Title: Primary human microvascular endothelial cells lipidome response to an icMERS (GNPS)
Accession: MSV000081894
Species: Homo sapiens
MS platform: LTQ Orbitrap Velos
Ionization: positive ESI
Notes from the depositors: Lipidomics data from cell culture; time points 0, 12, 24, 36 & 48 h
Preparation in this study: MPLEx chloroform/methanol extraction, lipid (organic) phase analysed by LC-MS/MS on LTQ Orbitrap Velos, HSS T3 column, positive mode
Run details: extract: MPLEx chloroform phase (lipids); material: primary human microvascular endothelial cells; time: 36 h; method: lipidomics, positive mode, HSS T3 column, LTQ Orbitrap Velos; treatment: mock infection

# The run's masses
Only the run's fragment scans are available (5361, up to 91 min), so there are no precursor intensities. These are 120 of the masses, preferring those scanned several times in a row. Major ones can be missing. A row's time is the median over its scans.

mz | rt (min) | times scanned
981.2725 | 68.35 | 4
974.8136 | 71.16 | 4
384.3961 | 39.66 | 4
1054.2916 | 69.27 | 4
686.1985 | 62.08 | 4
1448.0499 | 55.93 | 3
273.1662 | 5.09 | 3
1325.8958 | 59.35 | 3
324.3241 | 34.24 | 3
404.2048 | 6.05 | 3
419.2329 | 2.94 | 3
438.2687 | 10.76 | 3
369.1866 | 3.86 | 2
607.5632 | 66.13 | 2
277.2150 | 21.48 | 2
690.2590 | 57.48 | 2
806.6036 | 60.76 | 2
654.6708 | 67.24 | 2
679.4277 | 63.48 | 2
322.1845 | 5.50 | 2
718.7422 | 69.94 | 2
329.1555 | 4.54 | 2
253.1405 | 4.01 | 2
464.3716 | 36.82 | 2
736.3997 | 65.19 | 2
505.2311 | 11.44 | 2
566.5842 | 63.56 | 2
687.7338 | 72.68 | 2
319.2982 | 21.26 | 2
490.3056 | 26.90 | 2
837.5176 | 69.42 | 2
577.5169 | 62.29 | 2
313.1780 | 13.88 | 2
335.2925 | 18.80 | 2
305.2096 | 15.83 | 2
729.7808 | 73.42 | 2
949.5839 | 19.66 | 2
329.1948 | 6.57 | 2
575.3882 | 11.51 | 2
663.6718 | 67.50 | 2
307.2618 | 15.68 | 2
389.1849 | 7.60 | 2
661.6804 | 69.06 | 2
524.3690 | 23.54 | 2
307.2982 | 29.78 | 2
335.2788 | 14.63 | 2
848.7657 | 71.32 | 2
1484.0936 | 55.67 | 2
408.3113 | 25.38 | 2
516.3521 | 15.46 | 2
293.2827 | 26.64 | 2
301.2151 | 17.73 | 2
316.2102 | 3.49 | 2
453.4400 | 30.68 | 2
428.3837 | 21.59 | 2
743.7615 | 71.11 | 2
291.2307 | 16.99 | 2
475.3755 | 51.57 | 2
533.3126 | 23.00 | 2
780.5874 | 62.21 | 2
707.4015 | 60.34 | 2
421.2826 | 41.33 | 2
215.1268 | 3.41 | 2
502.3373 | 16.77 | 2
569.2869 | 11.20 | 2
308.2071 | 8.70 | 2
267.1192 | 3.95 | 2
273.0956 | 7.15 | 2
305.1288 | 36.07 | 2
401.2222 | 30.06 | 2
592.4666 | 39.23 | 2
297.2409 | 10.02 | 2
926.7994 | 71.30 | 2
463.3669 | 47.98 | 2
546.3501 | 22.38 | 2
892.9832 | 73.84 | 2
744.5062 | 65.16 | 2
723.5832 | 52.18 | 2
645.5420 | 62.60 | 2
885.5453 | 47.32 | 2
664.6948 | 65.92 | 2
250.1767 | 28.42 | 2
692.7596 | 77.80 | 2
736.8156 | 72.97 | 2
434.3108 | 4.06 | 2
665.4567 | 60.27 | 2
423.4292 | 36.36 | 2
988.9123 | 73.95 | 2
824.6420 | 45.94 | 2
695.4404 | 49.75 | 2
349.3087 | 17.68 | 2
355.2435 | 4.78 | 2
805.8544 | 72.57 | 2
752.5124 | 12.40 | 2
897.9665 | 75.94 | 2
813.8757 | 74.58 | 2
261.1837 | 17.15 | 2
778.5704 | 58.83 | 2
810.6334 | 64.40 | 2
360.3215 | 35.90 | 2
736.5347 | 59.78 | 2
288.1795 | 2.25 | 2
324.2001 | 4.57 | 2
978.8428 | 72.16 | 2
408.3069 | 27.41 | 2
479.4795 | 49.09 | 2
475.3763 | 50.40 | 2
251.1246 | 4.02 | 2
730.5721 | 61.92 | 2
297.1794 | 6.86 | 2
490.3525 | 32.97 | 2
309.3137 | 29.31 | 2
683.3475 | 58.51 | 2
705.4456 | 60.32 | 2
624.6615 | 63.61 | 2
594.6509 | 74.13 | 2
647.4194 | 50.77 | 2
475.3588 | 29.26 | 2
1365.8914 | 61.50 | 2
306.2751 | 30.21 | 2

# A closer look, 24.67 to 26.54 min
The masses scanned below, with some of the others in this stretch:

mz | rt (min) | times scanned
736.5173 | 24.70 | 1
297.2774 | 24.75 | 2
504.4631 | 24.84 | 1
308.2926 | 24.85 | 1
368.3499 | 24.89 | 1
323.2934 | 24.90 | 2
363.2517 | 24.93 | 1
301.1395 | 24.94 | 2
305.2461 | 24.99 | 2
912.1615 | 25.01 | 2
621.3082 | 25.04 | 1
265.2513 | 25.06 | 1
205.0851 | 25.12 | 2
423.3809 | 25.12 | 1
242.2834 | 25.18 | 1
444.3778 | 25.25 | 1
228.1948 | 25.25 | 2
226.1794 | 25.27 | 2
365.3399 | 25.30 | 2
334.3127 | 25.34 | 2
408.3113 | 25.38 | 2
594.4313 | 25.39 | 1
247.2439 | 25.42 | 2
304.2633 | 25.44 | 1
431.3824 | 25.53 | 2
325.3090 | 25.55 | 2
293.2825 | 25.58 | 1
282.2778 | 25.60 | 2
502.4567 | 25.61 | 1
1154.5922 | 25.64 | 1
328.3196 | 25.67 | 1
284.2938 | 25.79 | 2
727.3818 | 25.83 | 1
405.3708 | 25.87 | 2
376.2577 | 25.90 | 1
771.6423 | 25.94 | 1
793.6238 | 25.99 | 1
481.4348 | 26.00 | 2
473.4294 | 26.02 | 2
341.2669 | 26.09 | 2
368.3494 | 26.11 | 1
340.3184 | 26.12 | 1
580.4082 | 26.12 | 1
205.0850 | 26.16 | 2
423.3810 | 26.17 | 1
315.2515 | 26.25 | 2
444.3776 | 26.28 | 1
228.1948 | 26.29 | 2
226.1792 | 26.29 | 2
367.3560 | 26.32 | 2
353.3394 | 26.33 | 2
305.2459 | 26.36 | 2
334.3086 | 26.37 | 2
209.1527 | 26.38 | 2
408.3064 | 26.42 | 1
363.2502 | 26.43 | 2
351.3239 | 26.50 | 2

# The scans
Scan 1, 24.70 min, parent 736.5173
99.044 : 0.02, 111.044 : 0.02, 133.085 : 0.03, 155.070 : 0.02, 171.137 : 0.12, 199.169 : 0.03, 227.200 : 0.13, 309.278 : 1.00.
C38H74NO12+; most likely C38H70O12 as [M+NH4]+. No structure assigned.
Possible structures for C38H70O12 [M+NH4]+ (probability):
  CCCCCCCCC=CCCCCCCCC(=O)OCCOCCOCCOCCOCCOCCOCCOC(=O)CCCCC(=O)O (in silico): 20%
  something else: 80%
Fragment ions:
  171.137 C10H19O2+
  227.200 C14H27O2+
  309.278 C20H37O2+

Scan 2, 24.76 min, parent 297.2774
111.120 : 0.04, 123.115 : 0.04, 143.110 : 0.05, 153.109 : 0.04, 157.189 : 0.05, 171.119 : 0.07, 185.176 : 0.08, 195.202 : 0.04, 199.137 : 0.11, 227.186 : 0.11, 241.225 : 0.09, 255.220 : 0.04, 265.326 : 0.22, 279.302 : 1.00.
Best ion formula, uncertain: C19H37O2+. Some main peaks are unassigned, so the spectrum may be mixed.

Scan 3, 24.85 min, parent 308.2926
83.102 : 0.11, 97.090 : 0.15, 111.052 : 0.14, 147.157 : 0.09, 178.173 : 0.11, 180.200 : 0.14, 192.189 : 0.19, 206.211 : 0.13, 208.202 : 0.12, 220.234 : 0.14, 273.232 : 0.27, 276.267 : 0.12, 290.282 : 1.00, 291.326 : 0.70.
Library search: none. No formula scored well. Mass differences fit H2O to 290.282, CH4O to 276.267.

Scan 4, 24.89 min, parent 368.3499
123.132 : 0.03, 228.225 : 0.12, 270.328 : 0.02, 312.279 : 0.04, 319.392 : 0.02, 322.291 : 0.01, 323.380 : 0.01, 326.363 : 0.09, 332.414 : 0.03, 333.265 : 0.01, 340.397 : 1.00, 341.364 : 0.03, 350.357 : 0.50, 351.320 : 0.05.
Best ion formula, uncertain: C23H46NO2+. This scan alone may not settle the call. Some main peaks are unassigned, so the spectrum may be mixed.

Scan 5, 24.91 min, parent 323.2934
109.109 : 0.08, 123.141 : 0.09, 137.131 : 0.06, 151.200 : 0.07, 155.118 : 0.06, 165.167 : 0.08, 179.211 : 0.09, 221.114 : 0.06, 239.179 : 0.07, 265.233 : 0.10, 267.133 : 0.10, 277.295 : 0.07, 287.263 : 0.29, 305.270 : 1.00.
Composition C21H39O2+; not identified further. This scan alone may not settle the call. Some main peaks are unassigned, so the spectrum may be mixed.

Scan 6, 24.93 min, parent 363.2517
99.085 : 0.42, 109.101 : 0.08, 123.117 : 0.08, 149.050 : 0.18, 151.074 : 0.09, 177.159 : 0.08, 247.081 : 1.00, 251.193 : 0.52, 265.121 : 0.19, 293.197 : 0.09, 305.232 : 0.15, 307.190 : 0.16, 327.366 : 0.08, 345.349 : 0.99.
Composition C22H35O4+; not identified further. This scan alone may not settle the call.

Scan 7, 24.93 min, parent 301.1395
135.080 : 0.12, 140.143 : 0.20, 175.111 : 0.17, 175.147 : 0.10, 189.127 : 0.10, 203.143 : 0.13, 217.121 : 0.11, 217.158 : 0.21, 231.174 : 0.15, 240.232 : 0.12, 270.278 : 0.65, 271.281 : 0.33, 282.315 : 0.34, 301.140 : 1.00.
Best ion formula, uncertain: C16H22NaO4+. This spectrum alone may not be enough to confirm it.

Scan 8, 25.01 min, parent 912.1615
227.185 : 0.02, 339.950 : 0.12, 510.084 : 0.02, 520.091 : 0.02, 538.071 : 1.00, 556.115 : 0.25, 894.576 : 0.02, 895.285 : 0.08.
[M+H]+ of C27H44N7O20P3S; best candidate, uncertain: 3-Hydroxy-3-methylglutaryl-CoA, CC(O)(CC(=O)O)CC(=O)SCCNC(=O)CCNC(=O)C(O)C(C)(C)COP(=O)(O)OP(=O)(O)OCC1OC(n2cnc3c(N)ncnc32)C(O)C1OP(=O)(O)O.
Possible structures for C27H44N7O20P3S [M+H]+ (probability):
  3-Hydroxy-3-methylglutaryl-CoA, CC(O)(CC(=O)O)CC(=O)SCCNC(=O)CCNC(=O)C(O)C(C)(C)COP(=O)(O)OP(=O)(O)OCC1OC(n2cnc3c(N)ncnc32)C(O)C1OP(=O)(O)O: 61%
  3-Hydroxyadipyl-CoA, CC(C)(COP(=O)(O)OP(=O)(O)OCC1OC(n2cnc3c(N)ncnc32)C(O)C1OP(=O)(O)O)C(O)C(=O)NCCC(=O)NCCSC(=O)CC(O)CCC(=O)O: 4%
  something else: 35%

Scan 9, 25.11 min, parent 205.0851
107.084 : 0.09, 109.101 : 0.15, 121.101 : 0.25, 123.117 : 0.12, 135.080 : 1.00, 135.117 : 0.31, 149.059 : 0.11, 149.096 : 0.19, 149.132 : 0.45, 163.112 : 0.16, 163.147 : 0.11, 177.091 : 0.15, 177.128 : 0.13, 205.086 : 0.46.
Best ion formula, uncertain: C12H13O3+.
Fragment ions:
  121.101 C9H13+ (C3O3 lost)
  135.080 C9H11O+ (C3H2O2 lost)
  149.059 C9H9O2+ (C3H4O lost)
  149.096 C10H13O+ (C2O2 lost)
  177.091 C11H13O2+ (CO lost)
  205.086 precursor

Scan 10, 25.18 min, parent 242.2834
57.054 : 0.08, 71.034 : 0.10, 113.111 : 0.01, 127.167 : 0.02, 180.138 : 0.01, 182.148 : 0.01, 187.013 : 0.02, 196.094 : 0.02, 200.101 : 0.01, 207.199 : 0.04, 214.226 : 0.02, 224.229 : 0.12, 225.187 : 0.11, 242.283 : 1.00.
Best ion formula, uncertain: C16H36N+.

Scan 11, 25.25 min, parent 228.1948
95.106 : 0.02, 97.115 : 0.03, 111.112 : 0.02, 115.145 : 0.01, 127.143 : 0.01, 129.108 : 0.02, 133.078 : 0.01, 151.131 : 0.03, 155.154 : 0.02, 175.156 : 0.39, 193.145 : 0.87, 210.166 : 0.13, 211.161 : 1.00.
Best ion formula, uncertain: C13H26NO2+. This scan alone may not settle the call.

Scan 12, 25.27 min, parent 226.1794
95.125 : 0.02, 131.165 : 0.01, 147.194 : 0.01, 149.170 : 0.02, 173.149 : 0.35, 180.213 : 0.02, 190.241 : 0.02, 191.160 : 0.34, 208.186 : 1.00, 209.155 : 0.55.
Composition C13H24NO2+; not identified further. This scan alone may not settle the call. Some main peaks are unassigned, so the spectrum may be mixed.

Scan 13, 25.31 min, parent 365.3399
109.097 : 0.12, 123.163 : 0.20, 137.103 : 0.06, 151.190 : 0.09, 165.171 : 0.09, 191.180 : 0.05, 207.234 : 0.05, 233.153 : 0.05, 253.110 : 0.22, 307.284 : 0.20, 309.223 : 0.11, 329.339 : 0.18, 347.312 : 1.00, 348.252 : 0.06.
Best ion formula, uncertain: C24H45O2+.

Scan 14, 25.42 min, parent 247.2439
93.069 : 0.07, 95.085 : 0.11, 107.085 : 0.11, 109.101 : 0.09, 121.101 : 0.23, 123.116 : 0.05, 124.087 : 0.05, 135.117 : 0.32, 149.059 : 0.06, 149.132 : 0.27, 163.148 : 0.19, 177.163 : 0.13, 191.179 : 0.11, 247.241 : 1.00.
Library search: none. No formula scored well.

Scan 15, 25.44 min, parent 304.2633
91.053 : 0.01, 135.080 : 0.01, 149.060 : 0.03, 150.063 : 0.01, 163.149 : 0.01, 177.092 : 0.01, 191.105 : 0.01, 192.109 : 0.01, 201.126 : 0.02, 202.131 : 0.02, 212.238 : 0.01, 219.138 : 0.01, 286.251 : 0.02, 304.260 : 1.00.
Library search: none. No formula scored well. By mass alone: 135.080 C9H11O+, 91.053 C7H7+. Possible markers: 91.053 (benzyl or tropylium).

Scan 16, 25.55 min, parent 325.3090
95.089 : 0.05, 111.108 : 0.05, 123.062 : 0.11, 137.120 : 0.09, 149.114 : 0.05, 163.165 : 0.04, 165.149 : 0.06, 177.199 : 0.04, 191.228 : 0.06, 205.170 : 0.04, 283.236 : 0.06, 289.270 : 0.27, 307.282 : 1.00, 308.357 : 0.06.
Composition C21H41O2+; not identified further. This scan alone may not settle the call. Some main peaks are unassigned, so the spectrum may be mixed.

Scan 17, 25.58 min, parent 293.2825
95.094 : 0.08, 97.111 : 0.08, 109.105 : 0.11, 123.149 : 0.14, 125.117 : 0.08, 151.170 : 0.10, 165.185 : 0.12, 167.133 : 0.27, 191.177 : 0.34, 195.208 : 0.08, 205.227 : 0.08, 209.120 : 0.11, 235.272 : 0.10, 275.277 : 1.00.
Composition C20H37O+; not identified further. This scan alone may not settle the call. Some main peaks are unassigned, so the spectrum may be mixed.

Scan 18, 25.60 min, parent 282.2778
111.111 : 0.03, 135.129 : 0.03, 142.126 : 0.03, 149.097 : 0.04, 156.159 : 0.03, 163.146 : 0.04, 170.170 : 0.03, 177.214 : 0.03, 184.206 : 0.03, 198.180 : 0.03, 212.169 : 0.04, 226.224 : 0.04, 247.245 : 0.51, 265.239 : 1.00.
Best ion formula, uncertain: C18H36NO+.

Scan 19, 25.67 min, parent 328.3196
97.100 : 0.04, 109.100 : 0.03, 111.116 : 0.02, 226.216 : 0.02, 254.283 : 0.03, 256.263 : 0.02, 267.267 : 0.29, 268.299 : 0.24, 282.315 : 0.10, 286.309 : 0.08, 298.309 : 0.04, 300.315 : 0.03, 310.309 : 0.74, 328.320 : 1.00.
C20H42NO2+; most likely C20H41NO2 as [M+H]+. No structure assigned.
Possible structures for C20H41NO2 [M+H]+ (probability):
  NAE 18:0, CCCCCCCCCCCCCCCCCC(=O)NCCO: 27%
  something else: 73%
Fragment ions:
  97.100 C7H13+
  254.283 C17H36N+ (C3H6O2 lost)
  267.267 C18H35O+ (C2H7NO lost)
  268.299 C18H38N+ (C2H4O2 lost)
  282.315 C19H40N+ (CH2O2 lost)
  286.309 C18H40NO+ (C2H2O lost)
  298.309 C19H40NO+ (CH2O lost)
  310.309 C20H40NO+ (H2O lost)
  328.320 precursor

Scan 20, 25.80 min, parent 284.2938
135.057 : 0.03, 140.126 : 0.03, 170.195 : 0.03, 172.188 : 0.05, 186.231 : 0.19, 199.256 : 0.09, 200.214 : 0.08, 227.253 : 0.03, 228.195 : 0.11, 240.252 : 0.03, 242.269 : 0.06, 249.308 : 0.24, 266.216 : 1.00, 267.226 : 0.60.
Best ion formula, uncertain: C18H38NO+.

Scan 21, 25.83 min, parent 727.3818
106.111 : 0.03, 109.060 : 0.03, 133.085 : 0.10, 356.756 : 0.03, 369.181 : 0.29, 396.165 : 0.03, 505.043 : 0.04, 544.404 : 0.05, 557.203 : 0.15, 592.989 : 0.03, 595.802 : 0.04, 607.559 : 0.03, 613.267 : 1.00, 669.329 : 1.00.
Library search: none. Tentative formulas, best first: C32H59N2O16+, score 0.16. By mass alone: 133.085 C6H13O3+.

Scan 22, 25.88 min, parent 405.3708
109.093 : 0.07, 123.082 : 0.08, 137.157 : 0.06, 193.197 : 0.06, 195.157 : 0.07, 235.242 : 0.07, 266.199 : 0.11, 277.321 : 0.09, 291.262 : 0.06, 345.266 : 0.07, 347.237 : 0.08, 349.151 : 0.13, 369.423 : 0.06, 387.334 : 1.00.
Best ion formula, uncertain: C27H49O2+. This scan alone may not settle the call. Some main peaks are unassigned, so the spectrum may be mixed.

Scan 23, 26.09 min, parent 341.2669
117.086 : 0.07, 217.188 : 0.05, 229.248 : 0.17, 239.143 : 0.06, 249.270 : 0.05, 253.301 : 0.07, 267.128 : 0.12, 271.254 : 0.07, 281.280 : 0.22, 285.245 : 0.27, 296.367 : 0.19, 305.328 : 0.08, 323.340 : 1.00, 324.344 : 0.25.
Best ion formula, uncertain: C20H37O4+. This ion alone may not settle the call.

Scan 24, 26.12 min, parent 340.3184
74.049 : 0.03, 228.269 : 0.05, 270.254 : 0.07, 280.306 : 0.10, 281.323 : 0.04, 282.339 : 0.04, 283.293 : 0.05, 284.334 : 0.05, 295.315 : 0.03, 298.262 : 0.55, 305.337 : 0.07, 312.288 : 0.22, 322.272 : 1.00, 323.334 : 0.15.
Best ion formula, uncertain: C21H42NO2+. This scan alone may not settle the call.

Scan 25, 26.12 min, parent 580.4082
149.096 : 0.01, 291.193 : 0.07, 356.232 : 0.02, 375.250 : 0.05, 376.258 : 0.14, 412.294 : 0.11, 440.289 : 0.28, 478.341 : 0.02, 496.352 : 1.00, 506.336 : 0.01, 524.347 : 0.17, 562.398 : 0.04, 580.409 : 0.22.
Best ion formula, uncertain: C35H54N3O4+.
Fragment ions:
  376.258 C21H34N3O3+
  412.294 C25H38N3O2+
  440.289 C26H38N3O3+
  496.352 C30H46N3O3+ (C5H8O lost)
  524.347 C31H46N3O4+ (C4H8 lost)
  580.409 precursor

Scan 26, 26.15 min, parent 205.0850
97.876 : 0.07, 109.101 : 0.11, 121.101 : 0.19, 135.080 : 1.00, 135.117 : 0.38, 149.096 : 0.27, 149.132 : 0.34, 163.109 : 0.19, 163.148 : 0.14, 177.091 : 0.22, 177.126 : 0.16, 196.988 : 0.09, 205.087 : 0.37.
Best ion formula, uncertain: C12H13O3+.
Fragment ions:
  121.101 C9H13+ (C3O3 lost)
  135.080 C9H11O+ (C3H2O2 lost)
  149.096 C10H13O+ (C2O2 lost)
  177.091 C11H13O2+ (CO lost)
  205.087 precursor

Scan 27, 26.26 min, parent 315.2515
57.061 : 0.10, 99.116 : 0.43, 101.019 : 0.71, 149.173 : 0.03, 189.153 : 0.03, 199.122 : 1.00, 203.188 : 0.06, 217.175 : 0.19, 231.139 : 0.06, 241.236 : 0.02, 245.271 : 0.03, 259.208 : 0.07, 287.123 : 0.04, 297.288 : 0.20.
Composition C18H35O4+; not identified further. This scan alone may not settle the call. Some main peaks are unassigned, so the spectrum may be mixed.

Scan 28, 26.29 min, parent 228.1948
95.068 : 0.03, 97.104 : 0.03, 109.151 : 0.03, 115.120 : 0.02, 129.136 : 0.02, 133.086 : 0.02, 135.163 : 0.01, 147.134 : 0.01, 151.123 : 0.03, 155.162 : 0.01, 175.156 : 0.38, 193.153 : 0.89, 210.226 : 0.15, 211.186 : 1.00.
Best ion formula, uncertain: C13H26NO2+. Some main peaks are unassigned, so the spectrum may be mixed.

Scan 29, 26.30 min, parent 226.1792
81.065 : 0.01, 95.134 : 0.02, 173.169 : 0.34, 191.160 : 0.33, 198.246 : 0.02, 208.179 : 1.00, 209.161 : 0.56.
Composition C13H24NO2+; not identified further. This scan alone may not settle the call. Some main peaks are unassigned, so the spectrum may be mixed.

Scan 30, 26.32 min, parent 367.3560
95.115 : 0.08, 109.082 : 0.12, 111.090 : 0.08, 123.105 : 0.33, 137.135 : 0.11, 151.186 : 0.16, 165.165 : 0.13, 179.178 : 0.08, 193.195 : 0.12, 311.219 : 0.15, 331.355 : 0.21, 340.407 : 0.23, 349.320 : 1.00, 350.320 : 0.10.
Composition C24H47O2+; not identified further. This scan alone may not settle the call. Some main peaks are unassigned, so the spectrum may be mixed.

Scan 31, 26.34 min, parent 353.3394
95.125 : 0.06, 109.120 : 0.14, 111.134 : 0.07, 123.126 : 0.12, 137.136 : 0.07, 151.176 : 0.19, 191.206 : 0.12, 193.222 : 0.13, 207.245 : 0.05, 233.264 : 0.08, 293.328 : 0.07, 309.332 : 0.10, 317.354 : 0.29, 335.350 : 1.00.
Composition C23H45O2+; not identified further. This scan alone may not settle the call. Some main peaks are unassigned, so the spectrum may be mixed.

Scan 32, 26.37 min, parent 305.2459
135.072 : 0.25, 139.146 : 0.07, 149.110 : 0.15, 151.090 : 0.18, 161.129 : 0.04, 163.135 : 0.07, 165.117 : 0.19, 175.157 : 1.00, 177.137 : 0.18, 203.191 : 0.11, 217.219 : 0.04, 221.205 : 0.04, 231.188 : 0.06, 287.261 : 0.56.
Composition C20H33O2+; not identified further. This scan alone may not settle the call. Some main peaks are unassigned, so the spectrum may be mixed.

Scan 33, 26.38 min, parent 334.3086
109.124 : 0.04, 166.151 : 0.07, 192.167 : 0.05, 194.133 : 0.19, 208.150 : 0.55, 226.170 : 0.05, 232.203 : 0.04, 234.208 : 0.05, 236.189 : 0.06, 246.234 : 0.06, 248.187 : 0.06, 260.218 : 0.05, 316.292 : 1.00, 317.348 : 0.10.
Composition C22H40NO+; not identified further. This scan alone may not settle the call. Some main peaks are unassigned, so the spectrum may be mixed.

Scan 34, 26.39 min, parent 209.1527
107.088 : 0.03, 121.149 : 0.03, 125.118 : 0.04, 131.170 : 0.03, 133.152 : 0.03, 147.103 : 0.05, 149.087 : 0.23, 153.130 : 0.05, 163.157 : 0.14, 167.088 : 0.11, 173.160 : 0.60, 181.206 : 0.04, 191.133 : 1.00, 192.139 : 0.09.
Composition C13H21O2+; not identified further. This scan alone may not settle the call. Some main peaks are unassigned, so the spectrum may be mixed.

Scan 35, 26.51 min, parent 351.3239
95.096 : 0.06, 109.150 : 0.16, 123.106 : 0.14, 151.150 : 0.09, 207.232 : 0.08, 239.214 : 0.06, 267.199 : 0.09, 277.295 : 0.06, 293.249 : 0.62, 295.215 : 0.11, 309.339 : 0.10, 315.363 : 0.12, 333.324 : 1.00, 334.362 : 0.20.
Composition C23H43O2+; not identified further. This scan alone may not settle the call. Some main peaks are unassigned, so the spectrum may be mixed.

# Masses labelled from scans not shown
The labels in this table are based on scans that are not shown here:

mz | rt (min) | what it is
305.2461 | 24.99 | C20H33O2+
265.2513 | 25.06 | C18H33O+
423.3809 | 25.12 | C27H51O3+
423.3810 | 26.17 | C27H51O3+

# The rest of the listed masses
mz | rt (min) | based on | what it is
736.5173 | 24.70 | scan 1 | probably C38H70O12 [M+NH4]+
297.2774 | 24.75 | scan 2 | tentatively C19H37O2+ (the spectrum may be mixed)
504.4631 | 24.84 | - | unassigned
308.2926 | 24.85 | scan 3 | unassigned
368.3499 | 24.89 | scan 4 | tentatively C23H46NO2+ (the spectrum may be mixed)
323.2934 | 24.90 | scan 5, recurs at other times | probably C21H39O2+ (the spectrum may be mixed) (perhaps background, or a peak's tail)
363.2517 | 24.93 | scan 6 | probably C22H35O4+
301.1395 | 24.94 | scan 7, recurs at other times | tentatively C16H22NaO4+ (perhaps background, or a peak's tail)
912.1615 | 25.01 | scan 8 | tentatively 3-Hydroxy-3-methylglutaryl-CoA, C27H44N7O20P3S [M+H]+
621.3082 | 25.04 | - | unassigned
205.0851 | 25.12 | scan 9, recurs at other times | tentatively C12H13O3+ (perhaps background, or a peak's tail)
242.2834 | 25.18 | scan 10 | tentatively C16H36N+
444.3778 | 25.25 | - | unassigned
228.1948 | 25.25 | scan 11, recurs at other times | tentatively C13H26NO2+ (perhaps background, or a peak's tail)
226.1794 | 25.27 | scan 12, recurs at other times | probably C13H24NO2+ (the spectrum may be mixed) (perhaps background, or a peak's tail)
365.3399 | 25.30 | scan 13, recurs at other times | tentatively C24H45O2+ (perhaps background, or a peak's tail)
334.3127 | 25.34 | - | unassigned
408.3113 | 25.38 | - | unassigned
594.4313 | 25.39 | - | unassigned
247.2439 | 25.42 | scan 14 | unassigned
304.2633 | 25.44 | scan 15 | unassigned
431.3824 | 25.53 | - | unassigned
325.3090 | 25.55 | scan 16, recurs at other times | probably C21H41O2+ (the spectrum may be mixed) (perhaps background, or a peak's tail)
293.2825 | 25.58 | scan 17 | probably C20H37O+ (the spectrum may be mixed)
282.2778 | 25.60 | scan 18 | tentatively C18H36NO+
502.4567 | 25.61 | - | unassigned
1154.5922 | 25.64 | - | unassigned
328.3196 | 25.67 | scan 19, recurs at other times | probably C20H41NO2 [M+H]+ (perhaps background, or a peak's tail)
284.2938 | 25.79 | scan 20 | tentatively C18H38NO+
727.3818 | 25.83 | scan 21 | unassigned
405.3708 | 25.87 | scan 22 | tentatively C27H49O2+ (the spectrum may be mixed)
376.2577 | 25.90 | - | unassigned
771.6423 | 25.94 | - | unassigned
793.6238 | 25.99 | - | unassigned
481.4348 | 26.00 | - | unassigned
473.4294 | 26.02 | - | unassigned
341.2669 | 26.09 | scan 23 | tentatively C20H37O4+
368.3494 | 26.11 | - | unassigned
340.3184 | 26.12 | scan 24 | tentatively C21H42NO2+
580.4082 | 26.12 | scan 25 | tentatively C35H54N3O4+
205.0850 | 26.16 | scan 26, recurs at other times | tentatively C12H13O3+ (perhaps background, or a peak's tail)
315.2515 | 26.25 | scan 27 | probably C18H35O4+ (the spectrum may be mixed)
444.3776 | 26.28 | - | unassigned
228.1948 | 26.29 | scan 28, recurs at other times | tentatively C13H26NO2+ (the spectrum may be mixed) (perhaps background, or a peak's tail)
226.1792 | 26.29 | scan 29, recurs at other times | probably C13H24NO2+ (the spectrum may be mixed) (perhaps background, or a peak's tail)
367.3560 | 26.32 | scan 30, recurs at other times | probably C24H47O2+ (the spectrum may be mixed) (perhaps background, or a peak's tail)
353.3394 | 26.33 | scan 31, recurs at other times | probably C23H45O2+ (the spectrum may be mixed) (perhaps background, or a peak's tail)
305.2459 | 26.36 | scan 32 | probably C20H33O2+ (the spectrum may be mixed)
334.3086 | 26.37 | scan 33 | probably C22H40NO+ (the spectrum may be mixed)
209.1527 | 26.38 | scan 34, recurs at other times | probably C13H21O2+ (the spectrum may be mixed) (perhaps background, or a peak's tail)
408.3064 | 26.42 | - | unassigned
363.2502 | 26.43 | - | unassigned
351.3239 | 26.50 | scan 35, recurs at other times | probably C23H43O2+ (the spectrum may be mixed) (perhaps background, or a peak's tail)